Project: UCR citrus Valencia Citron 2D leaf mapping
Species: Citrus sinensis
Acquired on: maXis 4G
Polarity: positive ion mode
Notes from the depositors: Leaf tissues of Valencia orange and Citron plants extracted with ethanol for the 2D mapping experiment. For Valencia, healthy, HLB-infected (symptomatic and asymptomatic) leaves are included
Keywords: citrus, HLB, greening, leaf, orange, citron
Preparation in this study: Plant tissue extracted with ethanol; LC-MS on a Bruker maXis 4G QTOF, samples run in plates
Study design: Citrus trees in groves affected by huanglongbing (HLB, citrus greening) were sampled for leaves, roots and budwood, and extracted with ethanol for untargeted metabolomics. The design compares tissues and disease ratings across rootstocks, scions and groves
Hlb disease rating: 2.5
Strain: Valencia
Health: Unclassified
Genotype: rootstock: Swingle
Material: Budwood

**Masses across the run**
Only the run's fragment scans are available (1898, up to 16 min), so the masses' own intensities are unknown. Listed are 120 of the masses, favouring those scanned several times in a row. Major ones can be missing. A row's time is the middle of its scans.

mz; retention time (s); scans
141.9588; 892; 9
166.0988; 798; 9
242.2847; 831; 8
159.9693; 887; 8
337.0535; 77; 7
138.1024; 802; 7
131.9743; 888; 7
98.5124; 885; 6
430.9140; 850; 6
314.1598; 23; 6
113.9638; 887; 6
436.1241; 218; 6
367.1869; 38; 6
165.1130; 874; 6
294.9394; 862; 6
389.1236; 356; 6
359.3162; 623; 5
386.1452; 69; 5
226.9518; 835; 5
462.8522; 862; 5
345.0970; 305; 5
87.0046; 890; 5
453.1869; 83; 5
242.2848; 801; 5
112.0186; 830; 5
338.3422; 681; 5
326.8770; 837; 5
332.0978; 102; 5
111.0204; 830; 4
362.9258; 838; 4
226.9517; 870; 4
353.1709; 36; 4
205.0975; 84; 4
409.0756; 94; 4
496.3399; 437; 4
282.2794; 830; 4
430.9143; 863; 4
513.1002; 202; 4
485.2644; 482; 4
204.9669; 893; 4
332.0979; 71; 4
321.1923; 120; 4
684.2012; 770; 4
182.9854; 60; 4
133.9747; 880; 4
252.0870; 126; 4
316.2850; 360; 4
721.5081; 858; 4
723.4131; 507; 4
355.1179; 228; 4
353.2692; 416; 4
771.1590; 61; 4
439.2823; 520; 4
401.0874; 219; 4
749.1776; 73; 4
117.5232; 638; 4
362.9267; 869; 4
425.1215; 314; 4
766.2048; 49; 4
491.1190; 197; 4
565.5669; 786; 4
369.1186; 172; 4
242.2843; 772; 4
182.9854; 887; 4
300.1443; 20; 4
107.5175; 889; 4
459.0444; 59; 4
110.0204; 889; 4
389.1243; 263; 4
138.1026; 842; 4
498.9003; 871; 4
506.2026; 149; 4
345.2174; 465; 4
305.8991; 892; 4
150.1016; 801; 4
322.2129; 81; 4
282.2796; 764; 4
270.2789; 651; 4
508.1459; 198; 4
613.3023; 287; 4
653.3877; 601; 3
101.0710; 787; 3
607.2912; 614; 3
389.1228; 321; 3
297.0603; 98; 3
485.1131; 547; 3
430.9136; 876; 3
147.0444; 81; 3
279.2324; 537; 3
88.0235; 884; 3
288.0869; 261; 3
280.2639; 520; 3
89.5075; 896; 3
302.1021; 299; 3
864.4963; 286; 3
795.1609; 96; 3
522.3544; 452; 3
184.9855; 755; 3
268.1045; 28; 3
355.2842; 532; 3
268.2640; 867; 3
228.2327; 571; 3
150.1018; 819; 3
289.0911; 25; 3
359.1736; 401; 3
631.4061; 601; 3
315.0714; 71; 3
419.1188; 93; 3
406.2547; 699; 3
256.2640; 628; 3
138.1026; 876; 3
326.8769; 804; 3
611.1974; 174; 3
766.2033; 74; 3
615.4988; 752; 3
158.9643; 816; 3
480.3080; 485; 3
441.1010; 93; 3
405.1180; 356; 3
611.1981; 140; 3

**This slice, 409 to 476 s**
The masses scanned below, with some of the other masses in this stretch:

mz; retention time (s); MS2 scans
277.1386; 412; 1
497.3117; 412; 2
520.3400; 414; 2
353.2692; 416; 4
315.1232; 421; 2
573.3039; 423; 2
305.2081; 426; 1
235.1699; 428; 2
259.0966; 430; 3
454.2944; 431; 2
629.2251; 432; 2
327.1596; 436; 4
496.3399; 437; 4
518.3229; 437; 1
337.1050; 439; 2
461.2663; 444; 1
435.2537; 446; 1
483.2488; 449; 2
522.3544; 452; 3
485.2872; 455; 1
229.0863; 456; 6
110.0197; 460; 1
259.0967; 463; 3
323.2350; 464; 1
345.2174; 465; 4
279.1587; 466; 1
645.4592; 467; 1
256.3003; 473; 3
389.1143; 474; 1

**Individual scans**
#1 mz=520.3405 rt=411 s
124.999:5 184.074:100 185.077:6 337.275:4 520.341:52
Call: Probably LPC 18:2, C26H50NO7P, as [M+H]+.
Annotated peaks:
  124.999 C2H6O4P+
  184.074 C5H15NO4P+
  337.275 C21H37O3+
  520.341 C26H51NO7P+ (precursor)

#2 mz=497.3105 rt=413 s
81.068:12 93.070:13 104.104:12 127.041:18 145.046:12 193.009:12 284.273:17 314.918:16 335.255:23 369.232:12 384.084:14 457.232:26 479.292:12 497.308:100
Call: Best ion formula, uncertain: C27H45O8+. Much of the strong signal is not assigned to this ion.

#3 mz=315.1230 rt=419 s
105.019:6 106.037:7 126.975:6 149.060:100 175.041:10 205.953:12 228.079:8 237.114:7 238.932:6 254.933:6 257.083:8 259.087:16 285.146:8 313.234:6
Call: Best ion formula, uncertain: C18H19O5+.
Annotated peaks:
  105.019 C3H5O4+
  149.060 C9H9O2+
  257.083 C15H13O4+ (C3H6O lost)

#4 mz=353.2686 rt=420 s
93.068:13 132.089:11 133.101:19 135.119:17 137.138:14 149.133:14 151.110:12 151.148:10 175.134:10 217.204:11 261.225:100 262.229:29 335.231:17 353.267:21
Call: Likely formula C21H36O4 ([M+H]+, ion C21H37O4+). Much of the strong signal is not assigned to this ion.

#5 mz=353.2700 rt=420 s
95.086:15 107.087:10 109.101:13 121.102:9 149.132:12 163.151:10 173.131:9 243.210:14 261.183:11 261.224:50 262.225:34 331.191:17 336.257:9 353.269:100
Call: Ion formula C21H37O4+; adduct and structure open.

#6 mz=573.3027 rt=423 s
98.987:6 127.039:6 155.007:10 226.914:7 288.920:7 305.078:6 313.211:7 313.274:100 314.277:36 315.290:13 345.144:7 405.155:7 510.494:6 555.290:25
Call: A weak lead: LPI 16:0, C25H49O12P, [M+H]+.
Annotated peaks:
  127.039 C6H7O3+
  313.274 C19H37O3+
  315.290 C19H39O3+
  405.155 C14H30O11P+
  555.290 C25H48O11P+ (H2O lost)

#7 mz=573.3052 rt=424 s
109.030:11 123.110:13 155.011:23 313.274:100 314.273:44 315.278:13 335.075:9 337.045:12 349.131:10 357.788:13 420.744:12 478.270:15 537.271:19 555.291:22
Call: Probably LPI 16:0, C25H49O12P, as [M+H]+.
Annotated peaks:
  109.030 C6H5O2+
  155.011 C3H8O5P+
  313.274 C19H37O3+
  335.075 C9H20O11P+
  555.291 C25H48O11P+ (H2O lost)

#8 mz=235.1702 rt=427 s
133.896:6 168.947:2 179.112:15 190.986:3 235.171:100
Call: Ion formula C15H23O2+; adduct and structure open. This scan alone may not settle the call.

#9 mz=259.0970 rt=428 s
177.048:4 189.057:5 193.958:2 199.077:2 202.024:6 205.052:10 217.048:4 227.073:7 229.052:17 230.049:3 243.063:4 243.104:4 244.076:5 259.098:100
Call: Ion formula C15H15O4+; adduct and structure open. This scan alone may not settle the call.

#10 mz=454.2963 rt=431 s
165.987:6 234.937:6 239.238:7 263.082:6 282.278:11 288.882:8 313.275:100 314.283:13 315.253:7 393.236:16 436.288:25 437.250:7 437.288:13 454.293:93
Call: A weak lead: LPE 16:0, C21H44NO7P, [M+H]+.
Annotated peaks:
  239.238 C16H31O+
  282.278 C18H36NO+
  313.275 C19H37O3+
  315.253 C18H35O4+
  454.293 C21H45NO7P+ (precursor)

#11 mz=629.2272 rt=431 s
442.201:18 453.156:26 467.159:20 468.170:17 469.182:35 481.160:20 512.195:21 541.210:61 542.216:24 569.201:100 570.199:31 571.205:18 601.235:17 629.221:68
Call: Precursor loses CO to 601.235.

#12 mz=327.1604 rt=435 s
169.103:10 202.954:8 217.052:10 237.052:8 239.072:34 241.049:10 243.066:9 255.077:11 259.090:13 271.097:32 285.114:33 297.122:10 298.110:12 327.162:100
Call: Best ion formula, uncertain: C20H23O4+.

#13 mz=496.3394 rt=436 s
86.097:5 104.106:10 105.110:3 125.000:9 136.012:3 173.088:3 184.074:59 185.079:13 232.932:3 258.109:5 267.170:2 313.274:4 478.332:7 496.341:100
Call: Level 3: LPC 16:0 | C24H50NO7P | [M+H]+.
Annotated peaks:
  86.097 C5H12N+
  104.106 C5H14NO+
  125.000 C2H6O4P+
  184.074 C5H15NO4P+
  258.109 C8H21NO6P+
  267.170 C12H28O4P+
  313.274 C19H37O3+
  478.332 C24H49NO6P+ (H2O lost)
  496.341 C24H51NO7P+ (precursor)

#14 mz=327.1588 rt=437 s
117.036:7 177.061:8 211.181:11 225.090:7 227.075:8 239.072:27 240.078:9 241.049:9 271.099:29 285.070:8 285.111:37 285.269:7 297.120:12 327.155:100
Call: Precursor loses C3H6 to 285.111. Candidate ion formulas, none certain: C20H23O4+ 0.76. Assuming C20H23O4+: fragment formulas: 285.111 C17H17O4+, 271.099 C16H15O4+, 241.049 C14H9O4+, 239.072 C15H11O3+, 225.090 C15H13O2+.

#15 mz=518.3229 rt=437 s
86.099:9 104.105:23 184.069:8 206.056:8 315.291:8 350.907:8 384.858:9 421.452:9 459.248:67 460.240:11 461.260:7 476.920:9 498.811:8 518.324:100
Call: Elutes with scan 13, and the two masses fit one molecule, C24H50NO7P, as [M+H]+ there and [M+Na]+ here. Probably LPC 16:0, C24H50NO7P, as [M+Na]+.
Annotated peaks:
  206.056 C5H14NNaO4P+
  315.291 C19H39O3+
  459.248 C21H41NaO7P+ (C3H9N lost)
  460.240 C20H40NNaO7P+ (C4H10 lost)
  461.260 C21H43NaO7P+ (C3H7N lost)
  518.324 C24H50NNaO7P+ (precursor)

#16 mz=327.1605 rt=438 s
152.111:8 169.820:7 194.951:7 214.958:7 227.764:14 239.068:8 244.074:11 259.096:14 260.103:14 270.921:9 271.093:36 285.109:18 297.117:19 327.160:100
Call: Ion formula C20H23O4+; adduct and structure open. This scan alone may not settle the call.

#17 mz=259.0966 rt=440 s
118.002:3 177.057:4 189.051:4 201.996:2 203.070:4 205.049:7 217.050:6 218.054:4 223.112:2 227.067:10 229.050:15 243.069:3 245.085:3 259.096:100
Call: Ion formula C15H15O4+; adduct and structure open.

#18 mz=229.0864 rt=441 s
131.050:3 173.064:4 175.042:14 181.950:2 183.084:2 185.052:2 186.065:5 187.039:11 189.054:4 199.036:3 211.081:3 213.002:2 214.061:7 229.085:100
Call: Ion formula C14H13O3+; adduct and structure open. This scan alone may not settle the call.

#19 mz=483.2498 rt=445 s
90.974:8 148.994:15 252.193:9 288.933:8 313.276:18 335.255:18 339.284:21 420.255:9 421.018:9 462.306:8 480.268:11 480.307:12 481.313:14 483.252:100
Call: Best ion formula, uncertain: C23H41NaO7P+. Another ion of the same compound would help confirm this.

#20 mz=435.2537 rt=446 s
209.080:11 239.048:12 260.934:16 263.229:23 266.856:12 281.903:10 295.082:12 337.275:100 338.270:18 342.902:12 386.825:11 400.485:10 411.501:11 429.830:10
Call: Best ion formula, uncertain: C21H40O7P+. This scan alone may not settle the call.

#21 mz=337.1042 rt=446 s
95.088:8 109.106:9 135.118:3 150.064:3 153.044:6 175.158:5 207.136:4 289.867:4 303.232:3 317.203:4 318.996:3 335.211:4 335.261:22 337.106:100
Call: Ion formula C18H18NaO5+; adduct and structure open. Another ion of the same compound would help confirm this.

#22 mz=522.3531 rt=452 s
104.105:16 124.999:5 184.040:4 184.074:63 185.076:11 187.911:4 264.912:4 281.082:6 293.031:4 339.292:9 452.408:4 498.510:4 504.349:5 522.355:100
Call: Ion formula C26H53NO7P+; adduct and structure open. Class: Glycerophospholipids.
Annotated peaks:
  124.999 C2H6O4P+
  504.349 C26H51NO6P+ (H2O lost)
  522.355 C26H53NO7P+ (precursor)

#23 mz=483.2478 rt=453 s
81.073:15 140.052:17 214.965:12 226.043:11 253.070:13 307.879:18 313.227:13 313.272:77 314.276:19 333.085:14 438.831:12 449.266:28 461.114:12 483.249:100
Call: Best ion formula, uncertain: C23H41NaO7P+. Another ion of the same compound would help confirm this.

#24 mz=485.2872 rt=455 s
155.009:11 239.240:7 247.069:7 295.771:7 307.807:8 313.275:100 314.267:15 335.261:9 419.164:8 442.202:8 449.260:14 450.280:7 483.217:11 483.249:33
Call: A weak lead: LPG 16:0, C22H45O9P, [M+H]+.
Annotated peaks:
  155.009 C3H8O5P+
  313.275 C19H37O3+
  335.261 C21H35O3+

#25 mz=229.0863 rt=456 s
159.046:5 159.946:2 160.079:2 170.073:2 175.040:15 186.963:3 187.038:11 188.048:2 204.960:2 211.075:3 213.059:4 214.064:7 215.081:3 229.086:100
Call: Likely formula C14H12O3 ([M+H]+, ion C14H13O3+).
Chance of each structure:
  Seselin, CC1(C)C=Cc2c(ccc3ccc(=O)oc23)O1 as [M+H]+ 0.11
  Marmesin, CC(C)(O)C1Cc2cc3ccc(=O)oc3cc2O1 as [M+H-H2O]+ 0.06
  2,2-dimethylpyrano[2,3-b]chromen-5-one, CC1(C)C=Cc2c(oc3ccccc3c2=O)O1 as [M+H]+ 0.05
  not listed 0.78
Annotated peaks:
  175.040 C10H7O3+ (C4H6 lost)
  187.038 C11H7O3+ (C3H6 lost)
  211.075 C14H11O2+ (H2O lost)
  229.086 C14H13O3+ (precursor)

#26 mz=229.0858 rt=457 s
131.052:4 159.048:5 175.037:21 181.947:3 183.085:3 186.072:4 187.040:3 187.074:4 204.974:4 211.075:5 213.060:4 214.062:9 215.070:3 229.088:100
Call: Ion formula C14H13O3+; adduct and structure open. This scan alone may not settle the call.

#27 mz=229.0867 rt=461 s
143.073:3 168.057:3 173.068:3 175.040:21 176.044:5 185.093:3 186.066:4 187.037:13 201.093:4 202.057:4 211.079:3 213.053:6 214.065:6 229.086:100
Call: Best ion formula, uncertain: C14H13O3+.

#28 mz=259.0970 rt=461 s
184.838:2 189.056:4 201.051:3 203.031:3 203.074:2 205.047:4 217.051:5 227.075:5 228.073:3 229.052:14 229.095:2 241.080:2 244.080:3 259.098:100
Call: Ion formula C15H15O4+; adduct and structure open.

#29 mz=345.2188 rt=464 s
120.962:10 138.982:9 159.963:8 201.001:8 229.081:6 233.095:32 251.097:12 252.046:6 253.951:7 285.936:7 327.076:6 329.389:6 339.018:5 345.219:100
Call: Ion formula C16H35NaO4P+; adduct and structure open. This scan alone may not settle the call.

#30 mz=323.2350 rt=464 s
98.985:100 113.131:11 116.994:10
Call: [M+H]+ of C16H35O4P; best candidate, uncertain: Bis(2-ethylhexyl) phosphate, CCCCC(CC)COP(=O)(O)OCC(CC)CCCC. Class: Organic phosphoric acids and derivatives.
Chance of each structure for C16H35O4P [M+H]+:
  Bis(2-ethylhexyl) phosphate, CCCCC(CC)COP(=O)(O)OCC(CC)CCCC 0.62
  not listed 0.38
Annotated peaks:
  98.985 H4O4P+
  113.131 C8H17+

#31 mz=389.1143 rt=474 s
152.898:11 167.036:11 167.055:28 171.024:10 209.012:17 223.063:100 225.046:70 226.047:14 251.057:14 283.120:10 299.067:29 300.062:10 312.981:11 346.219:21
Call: Best ion formula, uncertain: C17H22N2NaO5S+.
Annotated peaks:
  167.036 C5H11O4S+
  223.063 C8H15O5S+

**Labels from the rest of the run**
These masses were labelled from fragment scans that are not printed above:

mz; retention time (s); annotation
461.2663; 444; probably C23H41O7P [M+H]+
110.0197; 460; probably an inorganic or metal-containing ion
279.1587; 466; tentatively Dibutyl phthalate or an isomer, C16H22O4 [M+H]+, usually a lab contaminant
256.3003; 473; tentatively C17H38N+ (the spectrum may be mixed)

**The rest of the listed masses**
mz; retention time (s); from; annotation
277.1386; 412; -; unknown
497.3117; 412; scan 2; tentatively C27H45O8+ (the spectrum may be mixed)
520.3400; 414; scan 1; likely LPC 18:2, C26H50NO7P [M+H]+
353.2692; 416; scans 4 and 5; probably C21H36O4 [M+H]+ (the spectrum may be mixed)
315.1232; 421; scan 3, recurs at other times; tentatively C18H19O5+ (perhaps background, or a peak's tail)
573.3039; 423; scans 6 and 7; likely LPI 16:0, C25H49O12P [M+H]+
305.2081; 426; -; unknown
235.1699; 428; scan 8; probably C15H23O2+
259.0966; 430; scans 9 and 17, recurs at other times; probably C15H15O4+ (perhaps background, or a peak's tail)
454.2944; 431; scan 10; tentatively LPE 16:0, C21H44NO7P [M+H]+
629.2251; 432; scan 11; unknown
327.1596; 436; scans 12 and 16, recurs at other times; tentatively C20H23O4+ (perhaps background, or a peak's tail)
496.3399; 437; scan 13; LPC 16:0, C24H50NO7P [M+H]+
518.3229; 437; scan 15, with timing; probably [M+Na]+ of the molecule that gives 496.3399 (LPC 16:0)
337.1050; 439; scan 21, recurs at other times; probably C18H18NaO5+ (perhaps background, or a peak's tail)
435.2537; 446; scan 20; tentatively C21H40O7P+
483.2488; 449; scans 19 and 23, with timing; probably [M+Na]+ of the molecule that gives 461.2663 (C23H41O7P)
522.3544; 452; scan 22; C26H53NO7P+
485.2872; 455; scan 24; tentatively LPG 16:0, C22H45O9P [M+H]+
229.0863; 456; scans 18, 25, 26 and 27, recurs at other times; probably C14H12O3 [M+H]+ (perhaps background, or a peak's tail)
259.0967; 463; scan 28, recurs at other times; probably C15H15O4+ (perhaps background, or a peak's tail)
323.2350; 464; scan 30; tentatively Bis(2-ethylhexyl) phosphate, C16H35O4P [M+H]+, usually a lab contaminant
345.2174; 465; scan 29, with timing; probably [M+Na]+ of the molecule that gives 323.2350 (tentatively Bis(2-ethylhexyl) phosphate), usually a lab contaminant
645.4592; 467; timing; probably [2M+H]+ of the molecule that gives 323.2350 (tentatively Bis(2-ethylhexyl) phosphate), usually a lab contaminant
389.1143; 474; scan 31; tentatively C17H22N2NaO5S+

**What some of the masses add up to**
- At 437 s, 2 masses probably come from one molecule, LPC 16:0 (C24H50NO7P): 496.3399 [M+H]+ and 518.3229 [M+Na]+.
- At 444 s, 2 masses probably come from one molecule, C23H41O7P: 461.2663 [M+H]+ and 483.2488 [M+Na]+.
- At 464 s, 3 masses probably come from one molecule, tentatively Bis(2-ethylhexyl) phosphate (C16H35O4P), usually a lab contaminant: 323.2350 [M+H]+, 345.2174 [M+Na]+ and 645.4592 [2M+H]+.